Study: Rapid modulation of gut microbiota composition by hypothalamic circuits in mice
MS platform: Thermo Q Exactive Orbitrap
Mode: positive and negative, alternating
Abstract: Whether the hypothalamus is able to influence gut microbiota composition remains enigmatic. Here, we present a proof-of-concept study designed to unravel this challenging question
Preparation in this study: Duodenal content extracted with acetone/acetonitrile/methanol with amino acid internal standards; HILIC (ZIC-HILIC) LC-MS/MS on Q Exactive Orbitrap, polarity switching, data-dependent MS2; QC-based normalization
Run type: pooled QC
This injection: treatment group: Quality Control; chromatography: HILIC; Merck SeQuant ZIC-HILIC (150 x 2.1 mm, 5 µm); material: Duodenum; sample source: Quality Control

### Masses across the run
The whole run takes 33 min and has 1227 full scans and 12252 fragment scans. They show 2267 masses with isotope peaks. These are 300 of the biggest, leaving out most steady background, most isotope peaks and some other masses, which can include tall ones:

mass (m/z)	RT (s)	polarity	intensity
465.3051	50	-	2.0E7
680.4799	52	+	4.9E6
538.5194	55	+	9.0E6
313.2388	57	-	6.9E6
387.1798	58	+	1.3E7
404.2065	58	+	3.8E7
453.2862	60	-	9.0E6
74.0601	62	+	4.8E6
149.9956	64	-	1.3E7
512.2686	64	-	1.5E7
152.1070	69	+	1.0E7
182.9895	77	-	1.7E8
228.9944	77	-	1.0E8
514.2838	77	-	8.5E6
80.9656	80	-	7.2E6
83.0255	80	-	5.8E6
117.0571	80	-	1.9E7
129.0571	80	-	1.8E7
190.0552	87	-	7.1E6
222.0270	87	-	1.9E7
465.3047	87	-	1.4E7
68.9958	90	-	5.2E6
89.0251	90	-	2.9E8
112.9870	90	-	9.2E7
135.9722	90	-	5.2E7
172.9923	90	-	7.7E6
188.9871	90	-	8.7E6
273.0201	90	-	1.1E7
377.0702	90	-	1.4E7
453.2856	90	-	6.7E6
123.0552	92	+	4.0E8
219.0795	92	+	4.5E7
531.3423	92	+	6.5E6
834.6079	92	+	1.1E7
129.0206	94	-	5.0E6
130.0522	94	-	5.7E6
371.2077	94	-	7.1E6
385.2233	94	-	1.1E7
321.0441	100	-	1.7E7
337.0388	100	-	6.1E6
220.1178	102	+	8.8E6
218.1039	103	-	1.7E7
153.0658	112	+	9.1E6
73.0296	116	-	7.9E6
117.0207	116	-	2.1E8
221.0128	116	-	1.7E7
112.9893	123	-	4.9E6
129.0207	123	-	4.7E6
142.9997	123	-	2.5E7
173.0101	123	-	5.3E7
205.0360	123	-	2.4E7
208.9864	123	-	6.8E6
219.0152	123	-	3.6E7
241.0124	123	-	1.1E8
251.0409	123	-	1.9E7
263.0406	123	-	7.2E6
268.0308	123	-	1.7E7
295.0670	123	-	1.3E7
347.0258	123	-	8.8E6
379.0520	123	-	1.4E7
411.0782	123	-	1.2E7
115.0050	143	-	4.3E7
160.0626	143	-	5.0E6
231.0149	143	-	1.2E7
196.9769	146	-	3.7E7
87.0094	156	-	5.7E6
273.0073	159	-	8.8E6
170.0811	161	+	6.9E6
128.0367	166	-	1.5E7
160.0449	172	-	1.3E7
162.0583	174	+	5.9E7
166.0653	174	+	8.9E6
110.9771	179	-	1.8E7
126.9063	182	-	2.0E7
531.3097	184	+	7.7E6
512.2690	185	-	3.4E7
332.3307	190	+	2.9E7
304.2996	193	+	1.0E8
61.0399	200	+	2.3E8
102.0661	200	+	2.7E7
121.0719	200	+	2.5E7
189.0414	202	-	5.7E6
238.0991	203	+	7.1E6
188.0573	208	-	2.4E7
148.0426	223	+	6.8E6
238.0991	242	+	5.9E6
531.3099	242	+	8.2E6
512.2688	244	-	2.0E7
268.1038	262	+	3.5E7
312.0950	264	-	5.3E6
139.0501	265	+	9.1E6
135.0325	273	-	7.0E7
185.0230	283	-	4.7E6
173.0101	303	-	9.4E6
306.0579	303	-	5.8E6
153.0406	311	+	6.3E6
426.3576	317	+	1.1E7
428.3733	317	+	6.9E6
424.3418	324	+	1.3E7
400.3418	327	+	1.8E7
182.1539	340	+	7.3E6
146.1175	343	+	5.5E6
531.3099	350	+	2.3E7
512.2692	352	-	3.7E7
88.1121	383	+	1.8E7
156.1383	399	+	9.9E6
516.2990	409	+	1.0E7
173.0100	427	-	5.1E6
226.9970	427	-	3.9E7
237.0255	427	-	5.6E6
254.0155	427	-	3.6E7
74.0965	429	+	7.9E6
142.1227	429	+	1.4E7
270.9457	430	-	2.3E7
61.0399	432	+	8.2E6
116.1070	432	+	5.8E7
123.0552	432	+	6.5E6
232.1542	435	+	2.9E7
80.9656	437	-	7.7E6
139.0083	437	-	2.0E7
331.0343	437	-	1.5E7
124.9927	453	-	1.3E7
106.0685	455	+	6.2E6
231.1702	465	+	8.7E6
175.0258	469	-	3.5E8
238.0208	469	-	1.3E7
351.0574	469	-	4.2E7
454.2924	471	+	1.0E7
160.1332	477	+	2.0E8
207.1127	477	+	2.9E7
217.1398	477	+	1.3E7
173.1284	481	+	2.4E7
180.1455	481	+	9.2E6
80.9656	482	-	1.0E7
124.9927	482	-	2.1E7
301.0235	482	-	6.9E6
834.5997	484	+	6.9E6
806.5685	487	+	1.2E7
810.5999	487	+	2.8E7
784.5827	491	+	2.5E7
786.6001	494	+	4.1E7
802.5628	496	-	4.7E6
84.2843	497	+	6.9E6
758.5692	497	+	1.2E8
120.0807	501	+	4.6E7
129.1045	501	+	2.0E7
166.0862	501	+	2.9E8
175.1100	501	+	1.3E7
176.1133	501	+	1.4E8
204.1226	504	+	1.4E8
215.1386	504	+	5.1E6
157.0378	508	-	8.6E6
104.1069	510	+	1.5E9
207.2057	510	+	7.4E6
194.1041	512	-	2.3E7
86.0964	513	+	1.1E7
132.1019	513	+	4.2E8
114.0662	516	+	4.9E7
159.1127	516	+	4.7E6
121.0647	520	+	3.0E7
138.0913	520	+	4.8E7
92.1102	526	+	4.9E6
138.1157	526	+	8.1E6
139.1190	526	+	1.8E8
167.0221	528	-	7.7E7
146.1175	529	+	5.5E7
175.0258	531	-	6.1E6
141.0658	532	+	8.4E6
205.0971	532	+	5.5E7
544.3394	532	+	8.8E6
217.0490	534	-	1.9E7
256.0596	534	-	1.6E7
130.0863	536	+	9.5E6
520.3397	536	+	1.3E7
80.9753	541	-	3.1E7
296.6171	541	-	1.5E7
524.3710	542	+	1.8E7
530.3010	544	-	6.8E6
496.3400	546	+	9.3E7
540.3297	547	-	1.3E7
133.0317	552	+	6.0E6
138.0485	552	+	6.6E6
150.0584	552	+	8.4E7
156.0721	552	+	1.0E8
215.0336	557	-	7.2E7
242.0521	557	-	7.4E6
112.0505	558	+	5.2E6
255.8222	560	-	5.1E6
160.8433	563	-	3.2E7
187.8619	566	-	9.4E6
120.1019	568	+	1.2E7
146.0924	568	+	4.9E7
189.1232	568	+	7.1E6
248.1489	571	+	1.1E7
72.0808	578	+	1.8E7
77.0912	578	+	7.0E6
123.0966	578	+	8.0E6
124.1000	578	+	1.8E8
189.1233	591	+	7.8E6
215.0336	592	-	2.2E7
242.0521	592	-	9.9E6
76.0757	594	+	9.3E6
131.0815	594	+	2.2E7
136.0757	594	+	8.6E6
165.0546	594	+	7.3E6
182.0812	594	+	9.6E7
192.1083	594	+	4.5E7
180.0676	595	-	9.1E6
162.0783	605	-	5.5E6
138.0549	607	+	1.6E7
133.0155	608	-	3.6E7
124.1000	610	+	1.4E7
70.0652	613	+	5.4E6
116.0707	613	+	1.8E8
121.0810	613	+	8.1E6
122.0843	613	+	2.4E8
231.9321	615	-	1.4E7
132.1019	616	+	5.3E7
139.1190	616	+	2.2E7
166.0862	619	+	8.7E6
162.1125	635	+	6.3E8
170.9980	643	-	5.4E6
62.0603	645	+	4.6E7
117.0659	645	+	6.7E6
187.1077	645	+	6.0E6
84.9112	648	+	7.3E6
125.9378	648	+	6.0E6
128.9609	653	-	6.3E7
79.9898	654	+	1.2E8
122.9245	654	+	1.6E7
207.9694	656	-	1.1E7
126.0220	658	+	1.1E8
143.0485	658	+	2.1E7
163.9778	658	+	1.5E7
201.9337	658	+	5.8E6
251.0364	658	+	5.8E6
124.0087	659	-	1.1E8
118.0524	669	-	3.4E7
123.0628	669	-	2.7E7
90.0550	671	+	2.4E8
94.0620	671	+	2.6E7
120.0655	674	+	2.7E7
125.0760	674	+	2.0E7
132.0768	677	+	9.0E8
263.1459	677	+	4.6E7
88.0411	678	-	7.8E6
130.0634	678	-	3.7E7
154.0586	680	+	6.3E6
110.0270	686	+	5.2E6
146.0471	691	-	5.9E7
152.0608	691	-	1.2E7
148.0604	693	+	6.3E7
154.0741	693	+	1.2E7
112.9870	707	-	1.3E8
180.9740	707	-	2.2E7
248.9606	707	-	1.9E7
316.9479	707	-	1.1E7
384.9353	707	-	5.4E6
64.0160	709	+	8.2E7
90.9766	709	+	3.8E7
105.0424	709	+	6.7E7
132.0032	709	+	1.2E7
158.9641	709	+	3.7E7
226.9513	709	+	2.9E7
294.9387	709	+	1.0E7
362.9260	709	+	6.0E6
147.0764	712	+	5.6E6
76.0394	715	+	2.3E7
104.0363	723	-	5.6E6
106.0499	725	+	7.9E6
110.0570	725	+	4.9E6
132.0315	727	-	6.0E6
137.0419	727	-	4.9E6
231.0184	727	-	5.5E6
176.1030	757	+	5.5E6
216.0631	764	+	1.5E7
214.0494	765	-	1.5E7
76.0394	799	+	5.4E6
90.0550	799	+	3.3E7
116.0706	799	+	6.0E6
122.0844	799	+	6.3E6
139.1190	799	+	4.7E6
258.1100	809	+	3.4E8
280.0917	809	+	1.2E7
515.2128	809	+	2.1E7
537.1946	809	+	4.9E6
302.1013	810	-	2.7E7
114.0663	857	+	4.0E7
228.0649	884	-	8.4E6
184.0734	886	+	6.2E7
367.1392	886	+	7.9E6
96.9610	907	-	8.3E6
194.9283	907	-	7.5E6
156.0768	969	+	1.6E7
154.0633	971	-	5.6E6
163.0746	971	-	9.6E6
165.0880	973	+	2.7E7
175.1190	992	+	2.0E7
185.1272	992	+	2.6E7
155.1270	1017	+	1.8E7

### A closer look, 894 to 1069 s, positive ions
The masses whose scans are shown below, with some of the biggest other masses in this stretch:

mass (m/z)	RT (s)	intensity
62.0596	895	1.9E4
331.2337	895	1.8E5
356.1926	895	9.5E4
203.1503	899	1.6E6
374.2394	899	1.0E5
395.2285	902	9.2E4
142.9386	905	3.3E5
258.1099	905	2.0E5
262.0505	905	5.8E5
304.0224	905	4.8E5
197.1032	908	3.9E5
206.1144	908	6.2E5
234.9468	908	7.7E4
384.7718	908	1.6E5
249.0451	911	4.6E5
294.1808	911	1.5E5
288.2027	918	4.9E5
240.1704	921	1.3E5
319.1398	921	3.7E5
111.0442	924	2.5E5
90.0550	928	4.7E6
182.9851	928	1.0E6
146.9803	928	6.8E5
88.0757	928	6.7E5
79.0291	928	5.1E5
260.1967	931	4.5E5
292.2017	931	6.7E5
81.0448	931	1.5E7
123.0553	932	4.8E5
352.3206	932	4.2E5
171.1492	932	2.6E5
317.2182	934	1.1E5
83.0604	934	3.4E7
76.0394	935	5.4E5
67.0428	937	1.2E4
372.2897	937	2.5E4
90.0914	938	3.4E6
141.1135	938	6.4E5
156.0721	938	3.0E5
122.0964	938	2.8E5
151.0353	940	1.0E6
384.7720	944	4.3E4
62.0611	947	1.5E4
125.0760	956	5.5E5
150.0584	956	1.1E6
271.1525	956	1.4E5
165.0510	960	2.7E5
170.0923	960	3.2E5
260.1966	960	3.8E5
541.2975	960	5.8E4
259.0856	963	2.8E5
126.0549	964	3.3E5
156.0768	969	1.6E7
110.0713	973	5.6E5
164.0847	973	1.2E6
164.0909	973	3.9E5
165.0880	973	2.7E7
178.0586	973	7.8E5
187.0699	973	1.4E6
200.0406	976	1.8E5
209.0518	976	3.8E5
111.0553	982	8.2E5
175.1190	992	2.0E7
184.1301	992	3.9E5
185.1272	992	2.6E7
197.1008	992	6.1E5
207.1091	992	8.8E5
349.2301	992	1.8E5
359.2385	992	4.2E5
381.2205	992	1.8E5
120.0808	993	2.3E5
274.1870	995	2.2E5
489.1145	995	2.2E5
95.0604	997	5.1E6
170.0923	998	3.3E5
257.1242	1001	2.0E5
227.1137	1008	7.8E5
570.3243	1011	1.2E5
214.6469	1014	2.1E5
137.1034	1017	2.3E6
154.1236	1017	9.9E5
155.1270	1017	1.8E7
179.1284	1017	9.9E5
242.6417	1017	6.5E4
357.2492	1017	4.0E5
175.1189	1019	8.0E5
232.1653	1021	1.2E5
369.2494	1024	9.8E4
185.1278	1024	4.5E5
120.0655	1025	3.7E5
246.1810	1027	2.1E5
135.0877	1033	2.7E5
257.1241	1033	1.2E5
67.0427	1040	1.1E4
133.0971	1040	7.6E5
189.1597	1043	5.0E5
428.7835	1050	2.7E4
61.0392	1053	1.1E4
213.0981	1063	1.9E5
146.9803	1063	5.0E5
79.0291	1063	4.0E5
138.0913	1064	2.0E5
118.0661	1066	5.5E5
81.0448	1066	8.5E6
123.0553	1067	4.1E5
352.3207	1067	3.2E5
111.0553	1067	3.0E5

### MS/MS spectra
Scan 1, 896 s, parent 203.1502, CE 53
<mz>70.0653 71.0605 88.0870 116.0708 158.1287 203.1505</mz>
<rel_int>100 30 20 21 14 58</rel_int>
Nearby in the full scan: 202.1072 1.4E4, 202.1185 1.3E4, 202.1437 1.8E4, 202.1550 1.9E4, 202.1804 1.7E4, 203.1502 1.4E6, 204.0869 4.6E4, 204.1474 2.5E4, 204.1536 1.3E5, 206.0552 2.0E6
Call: Tentatively Symmetric dimethylarginine, CN=C(NC)NCCCC(N)C(=O)O or a related isomer (C8H18N4O2, [M+H]+).
Candidates for C8H18N4O2 [M+H]+, with the chance of each:
- Symmetric dimethylarginine, CN=C(NC)NCCCC(N)C(=O)O: 44%
- C[N+](C)=C(N)NCCCC(N)C(=O)[O-]: 5%
- something else: 51%
Assigned peaks:
- 70.0653 C4H8N+
- 71.0605 C3H7N2+
- 88.0870 C3H10N3+
- 116.0708 C5H10NO2+ (loss of C3H9N3)
- 158.1287 C7H16N3O+ (loss of CH3NO)
- 203.1505 C8H19N4O2+ (precursor)

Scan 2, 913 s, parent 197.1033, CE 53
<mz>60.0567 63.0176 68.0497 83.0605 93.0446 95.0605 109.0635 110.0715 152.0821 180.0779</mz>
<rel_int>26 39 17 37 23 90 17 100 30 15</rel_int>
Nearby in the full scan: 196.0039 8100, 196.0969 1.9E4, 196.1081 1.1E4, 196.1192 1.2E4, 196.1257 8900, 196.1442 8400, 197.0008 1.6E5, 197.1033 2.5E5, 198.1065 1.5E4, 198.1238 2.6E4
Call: C8H13N4O2+; most likely C8H12N4O2 as [M+H]+. No structure assigned. Likely class: Carboxylic acids and derivatives.
Assigned peaks:
- 68.0497 C4H6N+
- 83.0605 C4H7N2+
- 93.0446 C5H5N2+
- 95.0605 C5H7N2+
- 109.0635 C5H7N3+•
- 110.0715 C5H8N3+ (loss of C3H5NO2)
- 152.0821 C7H10N3O+ (loss of CH3NO)
- 180.0779 C8H10N3O2+ (loss of NH3)

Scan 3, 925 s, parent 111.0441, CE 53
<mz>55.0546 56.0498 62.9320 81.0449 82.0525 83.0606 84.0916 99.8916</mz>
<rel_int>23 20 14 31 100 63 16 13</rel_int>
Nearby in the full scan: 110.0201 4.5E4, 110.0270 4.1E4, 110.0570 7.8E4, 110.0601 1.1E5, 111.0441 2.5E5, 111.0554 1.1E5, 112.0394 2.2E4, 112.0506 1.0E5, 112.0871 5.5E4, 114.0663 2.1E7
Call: Ion formula C6H7O2+; adduct and structure open. A better scan would help confirm this. Some main peaks are unassigned, so the spectrum may be mixed.

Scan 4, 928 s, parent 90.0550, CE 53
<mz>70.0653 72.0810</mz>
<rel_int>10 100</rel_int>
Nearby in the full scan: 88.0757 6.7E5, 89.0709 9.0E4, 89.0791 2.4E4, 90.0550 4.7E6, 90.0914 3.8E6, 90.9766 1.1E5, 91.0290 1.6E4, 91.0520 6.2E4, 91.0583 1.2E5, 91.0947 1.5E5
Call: Ion formula C3H8NO2+; adduct and structure open. Possibly formed in the source. Some main peaks are unassigned, so the spectrum may be mixed.

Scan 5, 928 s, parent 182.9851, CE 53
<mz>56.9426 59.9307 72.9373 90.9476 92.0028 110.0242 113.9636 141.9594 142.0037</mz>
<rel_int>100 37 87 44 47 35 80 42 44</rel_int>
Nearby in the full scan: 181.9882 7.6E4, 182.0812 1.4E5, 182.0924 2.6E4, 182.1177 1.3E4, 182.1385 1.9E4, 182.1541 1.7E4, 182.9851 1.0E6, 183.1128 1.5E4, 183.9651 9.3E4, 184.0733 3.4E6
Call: Likely inorganic or metal-containing ion.

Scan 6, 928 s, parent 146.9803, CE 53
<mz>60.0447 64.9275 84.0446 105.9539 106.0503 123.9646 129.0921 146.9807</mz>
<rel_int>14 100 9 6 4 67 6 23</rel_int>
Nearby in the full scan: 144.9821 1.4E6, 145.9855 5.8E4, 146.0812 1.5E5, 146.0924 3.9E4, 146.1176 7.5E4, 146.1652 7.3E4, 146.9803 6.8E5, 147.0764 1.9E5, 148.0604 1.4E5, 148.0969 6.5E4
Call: Likely inorganic or metal-containing ion.

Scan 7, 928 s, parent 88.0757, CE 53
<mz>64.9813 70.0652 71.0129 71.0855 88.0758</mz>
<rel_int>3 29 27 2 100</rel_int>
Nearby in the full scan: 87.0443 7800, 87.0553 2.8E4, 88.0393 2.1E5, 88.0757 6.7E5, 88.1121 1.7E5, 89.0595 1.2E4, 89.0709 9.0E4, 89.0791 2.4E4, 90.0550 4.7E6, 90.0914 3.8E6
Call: C4H10NO+; most likely C4H9NO as [M+H]+. No structure assigned. A better scan would help confirm this.
Assigned peaks:
- 70.0652 C4H8N+ (loss of H2O)
- 88.0758 C4H10NO+ (precursor)

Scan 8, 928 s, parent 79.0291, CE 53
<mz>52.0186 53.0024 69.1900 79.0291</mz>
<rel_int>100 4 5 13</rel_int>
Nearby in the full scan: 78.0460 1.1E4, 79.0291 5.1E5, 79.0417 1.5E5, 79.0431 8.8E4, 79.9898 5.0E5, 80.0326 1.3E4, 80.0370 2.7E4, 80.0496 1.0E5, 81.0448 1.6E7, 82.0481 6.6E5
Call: C4H3N2+; most likely C4H2N2 as [M+H]+. No structure assigned.
Assigned peaks:
- 52.0186 C3H2N+ (loss of HCN)
- 79.0291 C4H3N2+ (precursor)

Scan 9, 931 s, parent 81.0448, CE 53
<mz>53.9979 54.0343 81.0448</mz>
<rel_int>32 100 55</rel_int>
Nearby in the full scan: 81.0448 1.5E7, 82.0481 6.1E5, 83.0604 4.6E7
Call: C4H5N2+; most likely C4H4N2 as [M+H]+. No structure assigned.
Candidates for C4H4N2 [M+H]+, with the chance of each:
- Pyrimidine, c1cncnc1: 29%
- Pyridazine, c1ccnnc1: 7%
- Pyrazine, c1cnccn1: 7%
- something else: 57%
Assigned peaks:
- 54.0343 C3H4N+ (loss of HCN)
- 81.0448 C4H5N2+ (precursor)

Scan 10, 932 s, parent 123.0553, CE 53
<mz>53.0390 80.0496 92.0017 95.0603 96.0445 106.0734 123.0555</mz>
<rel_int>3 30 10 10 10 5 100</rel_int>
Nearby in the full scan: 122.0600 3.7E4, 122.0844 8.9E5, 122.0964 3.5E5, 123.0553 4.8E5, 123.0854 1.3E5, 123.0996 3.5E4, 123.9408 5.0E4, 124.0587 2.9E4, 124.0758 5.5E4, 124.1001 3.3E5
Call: [M+H]+ of C6H6N2O; best candidate, uncertain: Nicotinamide, NC(=O)c1cccnc1. Likely class: Pyridines and derivatives.
Candidates for C6H6N2O [M+H]+, with the chance of each:
- Nicotinamide, NC(=O)c1cccnc1: 62%
- something else: 38%
Assigned peaks:
- 53.0390 C4H5+ (loss of C2H2N2O)
- 80.0496 C5H6N+ (loss of HNCO)
- 95.0603 C5H7N2+ (loss of CO)
- 96.0445 C5H6NO+ (loss of HCN)
- 123.0555 C6H7N2O+ (precursor)

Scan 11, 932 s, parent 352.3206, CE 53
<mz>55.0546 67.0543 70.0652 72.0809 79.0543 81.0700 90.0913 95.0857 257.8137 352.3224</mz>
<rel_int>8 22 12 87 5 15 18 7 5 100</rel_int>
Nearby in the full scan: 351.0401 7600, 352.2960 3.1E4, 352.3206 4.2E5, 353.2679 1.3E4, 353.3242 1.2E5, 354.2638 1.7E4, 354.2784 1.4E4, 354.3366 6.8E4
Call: Tentatively 2-(dimethylamino)ethyl (9Z,12Z)-octadeca-9,12-dienoate, CCCCCC=CCC=CCCCCCCCC(=O)OCCN(C)C or a related isomer (C22H41NO2, [M+H]+). Likely class: Fatty Acyls.
Assigned peaks:
- 55.0546 C4H7+
- 67.0543 C5H7+
- 70.0652 C4H8N+
- 72.0809 C4H10N+
- 79.0543 C6H7+
- 81.0700 C6H9+
- 90.0913 C4H12NO+
- 95.0857 C7H11+
- 352.3224 C22H42NO2+ (precursor)

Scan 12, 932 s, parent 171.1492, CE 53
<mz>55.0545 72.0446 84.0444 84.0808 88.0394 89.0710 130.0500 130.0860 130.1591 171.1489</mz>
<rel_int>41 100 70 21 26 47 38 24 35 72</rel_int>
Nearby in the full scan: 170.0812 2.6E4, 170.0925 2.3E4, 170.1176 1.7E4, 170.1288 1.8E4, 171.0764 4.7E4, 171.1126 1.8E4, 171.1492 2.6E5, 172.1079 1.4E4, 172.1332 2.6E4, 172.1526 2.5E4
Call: [M+H]+ of C9H18N2O; best candidate, uncertain: 3-Cyclohexyl-1,1-dimethylurea, CN(C)C(=O)NC1CCCCC1.
Candidates for C9H18N2O [M+H]+, with the chance of each:
- 3-Cyclohexyl-1,1-dimethylurea, CN(C)C(=O)NC1CCCCC1: 61%
- N,N,4,4,6-pentamethyl-5,6-dihydro-1,3-oxazin-2-amine, CC1CC(C)(C)N=C(N(C)C)O1: 10%
- something else: 29%
Assigned peaks:
- 55.0545 C4H7+
- 72.0446 C3H6NO+ (loss of C6H13N)
- 84.0444 C4H6NO+ (loss of C5H13N)
- 84.0808 C5H10N+ (loss of C4H9NO)
- 89.0710 C3H9N2O+ (loss of C6H10)
- 171.1489 C9H19N2O+ (precursor)

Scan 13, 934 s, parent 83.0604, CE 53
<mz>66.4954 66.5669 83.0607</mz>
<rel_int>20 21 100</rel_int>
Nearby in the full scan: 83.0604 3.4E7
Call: Ion formula C4H7N2+; adduct and structure open. A better scan would help confirm this.

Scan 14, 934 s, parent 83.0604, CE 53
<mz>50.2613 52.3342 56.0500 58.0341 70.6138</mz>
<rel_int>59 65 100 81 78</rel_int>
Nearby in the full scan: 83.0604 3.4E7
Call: Ion formula C4H7N2+; adduct and structure open. A better scan would help confirm this. Some main peaks are unassigned, so the spectrum may be mixed.

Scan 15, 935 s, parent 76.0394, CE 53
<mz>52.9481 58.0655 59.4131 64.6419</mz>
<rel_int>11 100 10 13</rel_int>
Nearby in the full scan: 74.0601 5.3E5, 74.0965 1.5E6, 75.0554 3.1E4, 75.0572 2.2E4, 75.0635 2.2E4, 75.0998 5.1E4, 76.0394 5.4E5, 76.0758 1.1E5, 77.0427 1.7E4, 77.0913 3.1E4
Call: Ion formula C2H6NO2+; adduct and structure open. A better scan would help confirm this. Some main peaks are unassigned, so the spectrum may be mixed.

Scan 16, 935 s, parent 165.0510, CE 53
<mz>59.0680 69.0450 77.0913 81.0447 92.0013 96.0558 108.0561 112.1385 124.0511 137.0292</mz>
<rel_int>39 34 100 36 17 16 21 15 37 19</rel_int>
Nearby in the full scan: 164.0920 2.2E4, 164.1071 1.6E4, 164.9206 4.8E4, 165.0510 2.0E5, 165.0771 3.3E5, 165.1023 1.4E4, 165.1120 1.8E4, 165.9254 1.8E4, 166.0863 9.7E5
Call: No confident formula. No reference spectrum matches. The spectrum may be mixed.

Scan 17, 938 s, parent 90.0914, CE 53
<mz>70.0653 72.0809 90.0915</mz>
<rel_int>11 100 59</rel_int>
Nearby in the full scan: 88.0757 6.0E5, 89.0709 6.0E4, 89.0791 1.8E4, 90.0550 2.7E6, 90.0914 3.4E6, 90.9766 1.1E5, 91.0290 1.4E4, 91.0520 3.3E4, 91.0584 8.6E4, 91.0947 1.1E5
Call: Likely Dimethylethanolamine, CN(C)CCO (C4H11NO, [M+H]+). Likely class: Organonitrogen compounds.
Candidates for C4H11NO [M+H]+, with the chance of each:
- Dimethylethanolamine, CN(C)CCO: 77%
- something else: 23%
Assigned peaks:
- 72.0809 C4H10N+ (loss of H2O)
- 90.0915 C4H12NO+ (precursor)

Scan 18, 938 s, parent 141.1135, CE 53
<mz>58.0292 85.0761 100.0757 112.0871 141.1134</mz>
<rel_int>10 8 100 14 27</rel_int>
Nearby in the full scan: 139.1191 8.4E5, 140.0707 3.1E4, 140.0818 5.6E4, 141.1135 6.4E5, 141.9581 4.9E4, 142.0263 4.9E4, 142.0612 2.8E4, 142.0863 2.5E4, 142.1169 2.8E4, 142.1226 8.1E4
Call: Ion formula C6H13N4+; adduct and structure open.

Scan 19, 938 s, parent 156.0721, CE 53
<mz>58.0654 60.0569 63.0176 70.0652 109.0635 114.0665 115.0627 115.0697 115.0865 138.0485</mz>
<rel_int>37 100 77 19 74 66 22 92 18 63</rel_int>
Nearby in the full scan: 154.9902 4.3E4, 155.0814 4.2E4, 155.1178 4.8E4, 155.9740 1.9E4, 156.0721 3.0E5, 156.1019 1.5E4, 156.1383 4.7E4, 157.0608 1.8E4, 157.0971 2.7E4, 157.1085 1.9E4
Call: No confident formula. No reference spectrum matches.

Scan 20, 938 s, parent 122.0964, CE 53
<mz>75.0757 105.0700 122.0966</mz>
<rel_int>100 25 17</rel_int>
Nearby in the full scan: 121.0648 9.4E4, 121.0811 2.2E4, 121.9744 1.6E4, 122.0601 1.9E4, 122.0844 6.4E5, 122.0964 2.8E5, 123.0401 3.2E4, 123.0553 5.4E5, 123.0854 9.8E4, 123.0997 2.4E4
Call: Ion formula C8H12N+; adduct and structure open. Some main peaks are unassigned, so the spectrum may be mixed. The spectrum may be mixed.

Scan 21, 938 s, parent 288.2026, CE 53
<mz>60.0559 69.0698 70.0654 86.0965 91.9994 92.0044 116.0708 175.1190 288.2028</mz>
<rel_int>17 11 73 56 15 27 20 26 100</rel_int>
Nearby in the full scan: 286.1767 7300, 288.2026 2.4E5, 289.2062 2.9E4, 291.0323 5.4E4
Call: C12H26N5O3+; most likely C12H25N5O3 as [M+H]+. No structure assigned. Likely class: Carboxylic acids and derivatives.
Assigned peaks:
- 69.0698 C5H9+
- 70.0654 C4H8N+
- 86.0965 C5H12N+
- 116.0708 C5H10NO2+
- 175.1190 C6H15N4O2+
- 288.2028 C12H26N5O3+ (precursor)

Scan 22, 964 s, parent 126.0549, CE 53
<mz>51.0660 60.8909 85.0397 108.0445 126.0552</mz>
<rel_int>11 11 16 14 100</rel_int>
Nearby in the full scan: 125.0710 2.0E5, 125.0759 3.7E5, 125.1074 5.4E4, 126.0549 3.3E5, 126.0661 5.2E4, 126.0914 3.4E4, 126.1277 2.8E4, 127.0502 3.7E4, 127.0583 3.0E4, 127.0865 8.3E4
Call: Best ion formula, uncertain: C6H8NO2+.

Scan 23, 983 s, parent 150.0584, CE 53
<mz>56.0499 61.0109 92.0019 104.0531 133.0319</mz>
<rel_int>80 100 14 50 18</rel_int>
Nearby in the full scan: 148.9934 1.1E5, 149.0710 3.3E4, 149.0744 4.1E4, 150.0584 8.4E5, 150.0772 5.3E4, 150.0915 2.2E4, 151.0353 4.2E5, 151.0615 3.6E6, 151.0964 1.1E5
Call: Losses from the precursor: NH3 to 133.0319, CH2O2 to 104.0531. No confident formula. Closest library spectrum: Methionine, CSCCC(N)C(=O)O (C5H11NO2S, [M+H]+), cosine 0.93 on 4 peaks; too weak to name it.

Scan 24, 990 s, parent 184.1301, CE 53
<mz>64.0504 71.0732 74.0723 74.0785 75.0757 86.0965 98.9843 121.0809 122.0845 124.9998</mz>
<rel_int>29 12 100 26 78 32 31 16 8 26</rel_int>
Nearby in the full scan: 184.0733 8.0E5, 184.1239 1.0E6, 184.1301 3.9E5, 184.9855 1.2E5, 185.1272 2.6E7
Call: No confident formula. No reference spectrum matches. The spectrum may be mixed.

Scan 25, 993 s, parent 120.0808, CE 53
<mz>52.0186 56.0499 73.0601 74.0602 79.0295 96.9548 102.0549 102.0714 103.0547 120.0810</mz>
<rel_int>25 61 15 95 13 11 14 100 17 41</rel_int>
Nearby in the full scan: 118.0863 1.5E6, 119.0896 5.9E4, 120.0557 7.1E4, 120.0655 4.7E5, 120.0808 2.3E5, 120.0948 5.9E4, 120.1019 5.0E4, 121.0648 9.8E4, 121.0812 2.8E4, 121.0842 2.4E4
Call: Ion formula C8H10N+; adduct and structure open. Possibly formed in the source. The spectrum may be mixed.

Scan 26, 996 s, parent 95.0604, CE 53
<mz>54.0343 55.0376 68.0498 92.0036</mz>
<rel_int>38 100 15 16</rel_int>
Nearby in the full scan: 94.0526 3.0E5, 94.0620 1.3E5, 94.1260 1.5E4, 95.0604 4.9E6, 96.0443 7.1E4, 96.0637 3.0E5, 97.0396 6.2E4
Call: Ion formula C5H7N2+; adduct and structure open. Possibly formed in the source. Some main peaks are unassigned, so the spectrum may be mixed.

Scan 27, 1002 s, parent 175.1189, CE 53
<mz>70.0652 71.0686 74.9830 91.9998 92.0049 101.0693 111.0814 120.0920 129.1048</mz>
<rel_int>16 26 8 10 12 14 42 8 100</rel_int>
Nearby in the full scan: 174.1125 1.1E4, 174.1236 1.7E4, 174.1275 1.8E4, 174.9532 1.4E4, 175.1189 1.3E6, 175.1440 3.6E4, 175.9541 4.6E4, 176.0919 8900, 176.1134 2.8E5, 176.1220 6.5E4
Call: Ion formula C6H15N4O2+; adduct and structure open. A better scan would help confirm this. Some main peaks are unassigned, so the spectrum may be mixed.

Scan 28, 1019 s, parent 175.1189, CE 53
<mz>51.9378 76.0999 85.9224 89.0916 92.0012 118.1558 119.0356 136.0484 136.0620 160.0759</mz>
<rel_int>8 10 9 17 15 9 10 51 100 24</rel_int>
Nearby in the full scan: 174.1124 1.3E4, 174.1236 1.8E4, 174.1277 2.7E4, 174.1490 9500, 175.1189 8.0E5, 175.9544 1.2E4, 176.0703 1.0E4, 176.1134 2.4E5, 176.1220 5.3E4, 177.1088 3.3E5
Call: Ion formula C6H15N4O2+; adduct and structure open. A better scan would help confirm this. Some main peaks are unassigned, so the spectrum may be mixed.

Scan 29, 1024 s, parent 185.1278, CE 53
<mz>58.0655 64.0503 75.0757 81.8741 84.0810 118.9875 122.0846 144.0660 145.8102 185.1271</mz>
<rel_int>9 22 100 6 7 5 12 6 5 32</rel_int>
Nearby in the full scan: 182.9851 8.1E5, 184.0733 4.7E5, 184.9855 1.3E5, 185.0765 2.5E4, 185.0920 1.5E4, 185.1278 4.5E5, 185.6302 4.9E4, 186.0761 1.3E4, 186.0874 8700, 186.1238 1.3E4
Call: Ion formula C9H17N2O2+; adduct and structure open. A better scan would help confirm this. Some main peaks are unassigned, so the spectrum may be mixed.

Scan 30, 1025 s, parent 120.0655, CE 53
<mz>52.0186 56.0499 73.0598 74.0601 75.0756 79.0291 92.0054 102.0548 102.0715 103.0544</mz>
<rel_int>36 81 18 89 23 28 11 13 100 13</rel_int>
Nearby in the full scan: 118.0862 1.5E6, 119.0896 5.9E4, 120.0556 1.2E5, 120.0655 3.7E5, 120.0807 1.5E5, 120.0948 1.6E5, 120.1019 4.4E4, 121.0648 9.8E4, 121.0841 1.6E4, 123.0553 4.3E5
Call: C4H10NO3+; most likely C4H9NO3 as [M+H]+. No structure assigned. The spectrum may be mixed.
Candidates for C4H9NO3 [M+H]+, with the chance of each:
- threonine, CC(O)C(N)C(=O)O: 19%
- N-Methylserine, CNC(CO)C(=O)O: 5%
- O=C(O)CNCCO: 5%
- Homoserine, NC(CCO)C(=O)O: 4%
- 3-amino-3-hydroxy-2-methylpropanoic acid, CC(C(=O)O)C(N)O: 4%
- something else: 63%
Assigned peaks:
- 52.0186 C3H2N+
- 56.0499 C3H6N+ (loss of CH2O2 + H2O)
- 74.0601 C3H8NO+ (loss of CH2O2)
- 102.0548 C4H8NO2+ (loss of H2O)

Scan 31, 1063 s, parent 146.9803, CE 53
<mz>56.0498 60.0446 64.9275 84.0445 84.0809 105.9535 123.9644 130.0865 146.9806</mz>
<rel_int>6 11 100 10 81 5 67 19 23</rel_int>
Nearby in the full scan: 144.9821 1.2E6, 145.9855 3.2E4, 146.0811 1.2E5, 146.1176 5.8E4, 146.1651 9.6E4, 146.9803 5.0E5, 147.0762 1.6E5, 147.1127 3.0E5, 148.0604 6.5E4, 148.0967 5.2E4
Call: Likely inorganic or metal-containing ion.

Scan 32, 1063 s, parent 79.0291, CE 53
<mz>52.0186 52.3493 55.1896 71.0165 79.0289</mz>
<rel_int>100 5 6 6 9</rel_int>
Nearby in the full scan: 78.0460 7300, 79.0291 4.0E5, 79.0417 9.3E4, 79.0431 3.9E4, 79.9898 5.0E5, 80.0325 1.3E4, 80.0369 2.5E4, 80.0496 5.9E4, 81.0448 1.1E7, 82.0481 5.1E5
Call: C4H3N2+; most likely C4H2N2 as [M+H]+. No structure assigned.
Assigned peaks:
- 52.0186 C3H2N+ (loss of HCN)
- 79.0289 C4H3N2+ (precursor)

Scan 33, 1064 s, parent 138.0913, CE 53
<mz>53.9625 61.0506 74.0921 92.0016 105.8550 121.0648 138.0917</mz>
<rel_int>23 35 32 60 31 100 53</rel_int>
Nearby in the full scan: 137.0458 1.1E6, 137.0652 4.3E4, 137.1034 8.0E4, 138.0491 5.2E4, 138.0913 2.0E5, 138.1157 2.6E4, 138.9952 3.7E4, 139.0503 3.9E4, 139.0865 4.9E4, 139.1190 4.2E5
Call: Ion formula C8H12NO+; adduct and structure open.

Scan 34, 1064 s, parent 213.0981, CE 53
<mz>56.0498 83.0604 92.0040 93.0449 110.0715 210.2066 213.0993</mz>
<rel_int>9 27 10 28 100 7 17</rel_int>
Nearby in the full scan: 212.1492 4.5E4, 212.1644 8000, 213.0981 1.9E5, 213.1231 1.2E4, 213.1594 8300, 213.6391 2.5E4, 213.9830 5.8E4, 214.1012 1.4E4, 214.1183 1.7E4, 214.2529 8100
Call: Likely Histidylglycine, NC(Cc1c[nH]cn1)C(=O)NCC(=O)O or a close isomer (C8H12N4O3, [M+H]+).
Assigned peaks:
- 56.0498 C3H6N+
- 83.0604 C4H7N2+
- 93.0449 C5H5N2+
- 110.0715 C5H8N3+
- 213.0993 C8H13N4O3+ (precursor)

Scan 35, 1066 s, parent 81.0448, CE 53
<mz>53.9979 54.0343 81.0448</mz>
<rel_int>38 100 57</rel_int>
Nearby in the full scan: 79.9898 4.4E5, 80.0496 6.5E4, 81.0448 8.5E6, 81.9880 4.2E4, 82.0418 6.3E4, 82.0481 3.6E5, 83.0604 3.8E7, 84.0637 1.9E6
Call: Ion formula C4H5N2+; adduct and structure open. Possibly formed in the source.
Assigned peaks:
- 54.0343 C3H4N+ (loss of HCN)
- 81.0448 C4H5N2+ (precursor)

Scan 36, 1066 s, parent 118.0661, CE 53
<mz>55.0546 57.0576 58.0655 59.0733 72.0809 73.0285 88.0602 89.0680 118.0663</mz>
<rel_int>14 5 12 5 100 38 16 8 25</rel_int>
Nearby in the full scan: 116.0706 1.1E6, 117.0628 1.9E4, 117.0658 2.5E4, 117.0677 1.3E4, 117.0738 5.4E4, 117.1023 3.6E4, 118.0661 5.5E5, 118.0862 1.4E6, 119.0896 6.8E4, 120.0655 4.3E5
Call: No confident formula. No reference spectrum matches. The spectrum may be mixed.

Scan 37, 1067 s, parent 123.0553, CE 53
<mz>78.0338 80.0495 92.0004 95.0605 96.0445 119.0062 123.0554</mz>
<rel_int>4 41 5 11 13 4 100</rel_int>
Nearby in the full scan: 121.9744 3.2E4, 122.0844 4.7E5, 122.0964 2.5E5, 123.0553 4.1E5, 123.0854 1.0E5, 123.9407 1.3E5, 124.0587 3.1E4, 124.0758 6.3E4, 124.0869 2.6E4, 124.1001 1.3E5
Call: Likely Nicotinamide, NC(=O)c1cccnc1 (C6H6N2O, [M+H]+). Likely class: Pyridines and derivatives.
Candidates for C6H6N2O [M+H]+, with the chance of each:
- Nicotinamide, NC(=O)c1cccnc1: 88%
- Isonicotinamide, NC(=O)c1ccncc1: 4%
- something else: 8%
Assigned peaks:
- 78.0338 C5H4N+ (loss of CH3NO)
- 80.0495 C5H6N+ (loss of HNCO)
- 95.0605 C5H7N2+ (loss of CO)
- 96.0445 C5H6NO+ (loss of HCN)
- 123.0554 C6H7N2O+ (precursor)

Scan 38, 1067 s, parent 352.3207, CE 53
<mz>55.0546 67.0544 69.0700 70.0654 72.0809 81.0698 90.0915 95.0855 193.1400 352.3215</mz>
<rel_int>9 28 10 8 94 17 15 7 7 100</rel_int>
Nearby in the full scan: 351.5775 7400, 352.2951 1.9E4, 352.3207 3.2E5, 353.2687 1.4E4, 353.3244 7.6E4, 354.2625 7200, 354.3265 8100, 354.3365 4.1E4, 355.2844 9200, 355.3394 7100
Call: Tentatively 2-(dimethylamino)ethyl (9Z,12Z)-octadeca-9,12-dienoate, CCCCCC=CCC=CCCCCCCCC(=O)OCCN(C)C or a related isomer (C22H41NO2, [M+H]+). Likely class: Fatty Acyls.
Assigned peaks:
- 55.0546 C4H7+
- 67.0544 C5H7+
- 69.0700 C5H9+
- 70.0654 C4H8N+
- 72.0809 C4H10N+
- 81.0698 C6H9+
- 90.0915 C4H12NO+
- 95.0855 C7H11+
- 352.3215 C22H42NO2+ (precursor)

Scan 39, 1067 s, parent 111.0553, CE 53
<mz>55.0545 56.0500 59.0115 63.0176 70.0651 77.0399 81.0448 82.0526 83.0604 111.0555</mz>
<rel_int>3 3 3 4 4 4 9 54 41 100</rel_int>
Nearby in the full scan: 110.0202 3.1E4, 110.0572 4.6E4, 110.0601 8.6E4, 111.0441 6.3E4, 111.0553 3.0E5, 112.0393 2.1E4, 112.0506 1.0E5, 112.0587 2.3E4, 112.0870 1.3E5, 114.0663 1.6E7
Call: Likely Imidazole-4-acetaldehyde, O=CCc1c[nH]cn1 (C5H6N2O, [M+H]+). Likely class: Azoles.
Candidates for C5H6N2O [M+H]+, with the chance of each:
- Imidazole-4-acetaldehyde, O=CCc1c[nH]cn1: 82%
- something else: 18%
Assigned peaks:
- 55.0545 C4H7+ (loss of CN2O)
- 56.0500 C3H6N+ (loss of C2HNO)
- 81.0448 C4H5N2+ (loss of CH2O)
- 83.0604 C4H7N2+ (loss of CO)
- 111.0555 C5H7N2O+ (precursor)

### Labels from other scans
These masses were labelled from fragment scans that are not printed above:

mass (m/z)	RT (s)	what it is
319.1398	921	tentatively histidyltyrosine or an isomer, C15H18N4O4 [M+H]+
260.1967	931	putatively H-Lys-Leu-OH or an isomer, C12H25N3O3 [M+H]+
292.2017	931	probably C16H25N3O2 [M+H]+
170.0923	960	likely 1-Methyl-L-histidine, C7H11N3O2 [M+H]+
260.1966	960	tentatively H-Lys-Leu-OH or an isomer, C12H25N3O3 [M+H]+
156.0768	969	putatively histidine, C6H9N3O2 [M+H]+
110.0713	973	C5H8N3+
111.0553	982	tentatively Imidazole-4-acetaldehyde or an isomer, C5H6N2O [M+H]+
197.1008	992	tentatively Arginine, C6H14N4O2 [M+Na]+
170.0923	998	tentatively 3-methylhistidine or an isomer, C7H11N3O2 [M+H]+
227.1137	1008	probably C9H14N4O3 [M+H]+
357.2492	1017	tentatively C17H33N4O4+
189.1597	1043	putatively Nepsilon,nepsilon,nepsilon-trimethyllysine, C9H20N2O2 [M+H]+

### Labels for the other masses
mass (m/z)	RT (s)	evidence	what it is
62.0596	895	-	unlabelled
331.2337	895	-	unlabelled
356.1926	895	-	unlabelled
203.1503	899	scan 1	tentatively Symmetric dimethylarginine or an isomer, C8H18N4O2 [M+H]+
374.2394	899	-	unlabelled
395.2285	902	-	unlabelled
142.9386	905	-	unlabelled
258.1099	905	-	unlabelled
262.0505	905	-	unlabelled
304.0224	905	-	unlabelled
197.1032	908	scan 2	probably C8H12N4O2 [M+H]+
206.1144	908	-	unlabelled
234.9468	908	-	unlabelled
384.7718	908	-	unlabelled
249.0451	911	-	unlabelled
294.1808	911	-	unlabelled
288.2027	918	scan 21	probably C12H25N5O3 [M+H]+
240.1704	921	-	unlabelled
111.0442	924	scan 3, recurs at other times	probably C6H7O2+ (the spectrum may be mixed) (perhaps background, or a peak's tail)
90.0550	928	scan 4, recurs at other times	probably C3H8NO2+ (the spectrum may be mixed) (perhaps background, or a peak's tail)
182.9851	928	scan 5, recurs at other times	probably an inorganic or metal-containing ion (perhaps background, or a peak's tail)
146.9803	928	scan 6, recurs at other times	probably an inorganic or metal-containing ion (perhaps background, or a peak's tail)
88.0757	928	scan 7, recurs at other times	probably C4H9NO [M+H]+ (perhaps background, or a peak's tail)
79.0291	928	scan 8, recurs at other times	probably C4H2N2 [M+H]+ (perhaps background, or a peak's tail)
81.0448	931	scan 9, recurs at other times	probably C4H4N2 [M+H]+ (perhaps background, or a peak's tail)
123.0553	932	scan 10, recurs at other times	tentatively Nicotinamide, C6H6N2O [M+H]+ (perhaps background, or a peak's tail)
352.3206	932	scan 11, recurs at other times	tentatively 2-(dimethylamino)ethyl (9Z,12Z)-octadeca-9,12-dienoate or an isomer, C22H41NO2 [M+H]+ (perhaps background, or a peak's tail)
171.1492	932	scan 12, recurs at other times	tentatively 3-Cyclohexyl-1,1-dimethylurea, C9H18N2O [M+H]+ (perhaps background, or a peak's tail)
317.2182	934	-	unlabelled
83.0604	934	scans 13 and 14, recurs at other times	probably C4H7N2+ (perhaps background, or a peak's tail)
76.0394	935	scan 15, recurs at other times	probably C2H6NO2+ (the spectrum may be mixed) (perhaps background, or a peak's tail)
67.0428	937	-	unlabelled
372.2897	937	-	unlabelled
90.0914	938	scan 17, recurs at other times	likely Dimethylethanolamine, C4H11NO [M+H]+ (perhaps background, or a peak's tail)
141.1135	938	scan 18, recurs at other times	probably C6H13N4+ (perhaps background, or a peak's tail)
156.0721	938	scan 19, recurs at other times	unlabelled (perhaps background, or a peak's tail)
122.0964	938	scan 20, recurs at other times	probably C8H12N+ (the spectrum may be mixed) (perhaps background, or a peak's tail)
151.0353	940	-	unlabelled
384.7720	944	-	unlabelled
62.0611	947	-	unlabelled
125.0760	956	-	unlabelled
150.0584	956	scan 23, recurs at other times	unlabelled (perhaps background, or a peak's tail)
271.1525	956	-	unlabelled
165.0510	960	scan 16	unlabelled
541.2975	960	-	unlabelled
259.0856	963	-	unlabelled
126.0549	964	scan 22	tentatively C6H8NO2+
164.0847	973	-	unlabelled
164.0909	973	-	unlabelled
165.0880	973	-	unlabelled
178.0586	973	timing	probably [M+Na]+ of the molecule that gives 156.0768 (putatively histidine)
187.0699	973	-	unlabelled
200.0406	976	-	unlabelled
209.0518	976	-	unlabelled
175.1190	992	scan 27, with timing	probably [M+H]+ of the molecule that gives 197.1008 (tentatively Arginine)
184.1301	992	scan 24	unlabelled
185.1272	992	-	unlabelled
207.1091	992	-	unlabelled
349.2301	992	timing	probably [2M+H]+ of the molecule that gives 197.1008 (tentatively Arginine)
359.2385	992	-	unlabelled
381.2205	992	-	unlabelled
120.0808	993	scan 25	probably C8H10N+ (the spectrum may be mixed)
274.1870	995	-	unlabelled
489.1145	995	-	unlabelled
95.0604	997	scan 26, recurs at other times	probably C5H7N2+ (the spectrum may be mixed) (perhaps background, or a peak's tail)
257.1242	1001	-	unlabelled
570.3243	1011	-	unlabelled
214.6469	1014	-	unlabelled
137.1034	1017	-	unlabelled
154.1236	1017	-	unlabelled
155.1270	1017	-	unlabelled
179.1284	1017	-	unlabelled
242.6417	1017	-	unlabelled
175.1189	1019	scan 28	probably C6H15N4O2+ (the spectrum may be mixed)
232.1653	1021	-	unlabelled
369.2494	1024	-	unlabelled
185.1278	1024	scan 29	probably C9H17N2O2+ (the spectrum may be mixed)
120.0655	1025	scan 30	probably C4H9NO3 [M+H]+ (the spectrum may be mixed)
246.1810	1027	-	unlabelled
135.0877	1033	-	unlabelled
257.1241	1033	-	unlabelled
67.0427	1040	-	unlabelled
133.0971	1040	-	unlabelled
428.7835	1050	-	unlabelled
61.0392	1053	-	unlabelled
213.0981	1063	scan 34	likely Histidylglycine or an isomer, C8H12N4O3 [M+H]+
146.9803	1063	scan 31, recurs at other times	probably an inorganic or metal-containing ion (perhaps background, or a peak's tail)
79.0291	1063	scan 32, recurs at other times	probably C4H2N2 [M+H]+ (perhaps background, or a peak's tail)
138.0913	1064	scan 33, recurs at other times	probably C8H12NO+ (perhaps background, or a peak's tail)
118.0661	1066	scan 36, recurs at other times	unlabelled (perhaps background, or a peak's tail)
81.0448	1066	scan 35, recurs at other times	C4H5N2+ (perhaps background, or a peak's tail)
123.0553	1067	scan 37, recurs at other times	likely Nicotinamide, C6H6N2O [M+H]+ (perhaps background, or a peak's tail)
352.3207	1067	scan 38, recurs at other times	tentatively 2-(dimethylamino)ethyl (9Z,12Z)-octadeca-9,12-dienoate or an isomer, C22H41NO2 [M+H]+ (perhaps background, or a peak's tail)
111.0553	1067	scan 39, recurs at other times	likely Imidazole-4-acetaldehyde, C5H6N2O [M+H]+ (perhaps background, or a peak's tail)

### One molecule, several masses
- At 969 s, 2 masses probably come from one molecule, putatively histidine (C6H9N3O2): 156.0768 [M+H]+ and 178.0586 [M+Na]+.
- At 992 s, 3 masses probably come from one molecule, tentatively Arginine (C6H14N4O2): 197.1008 [M+Na]+, 175.1190 [M+H]+ and 349.2301 [2M+H]+.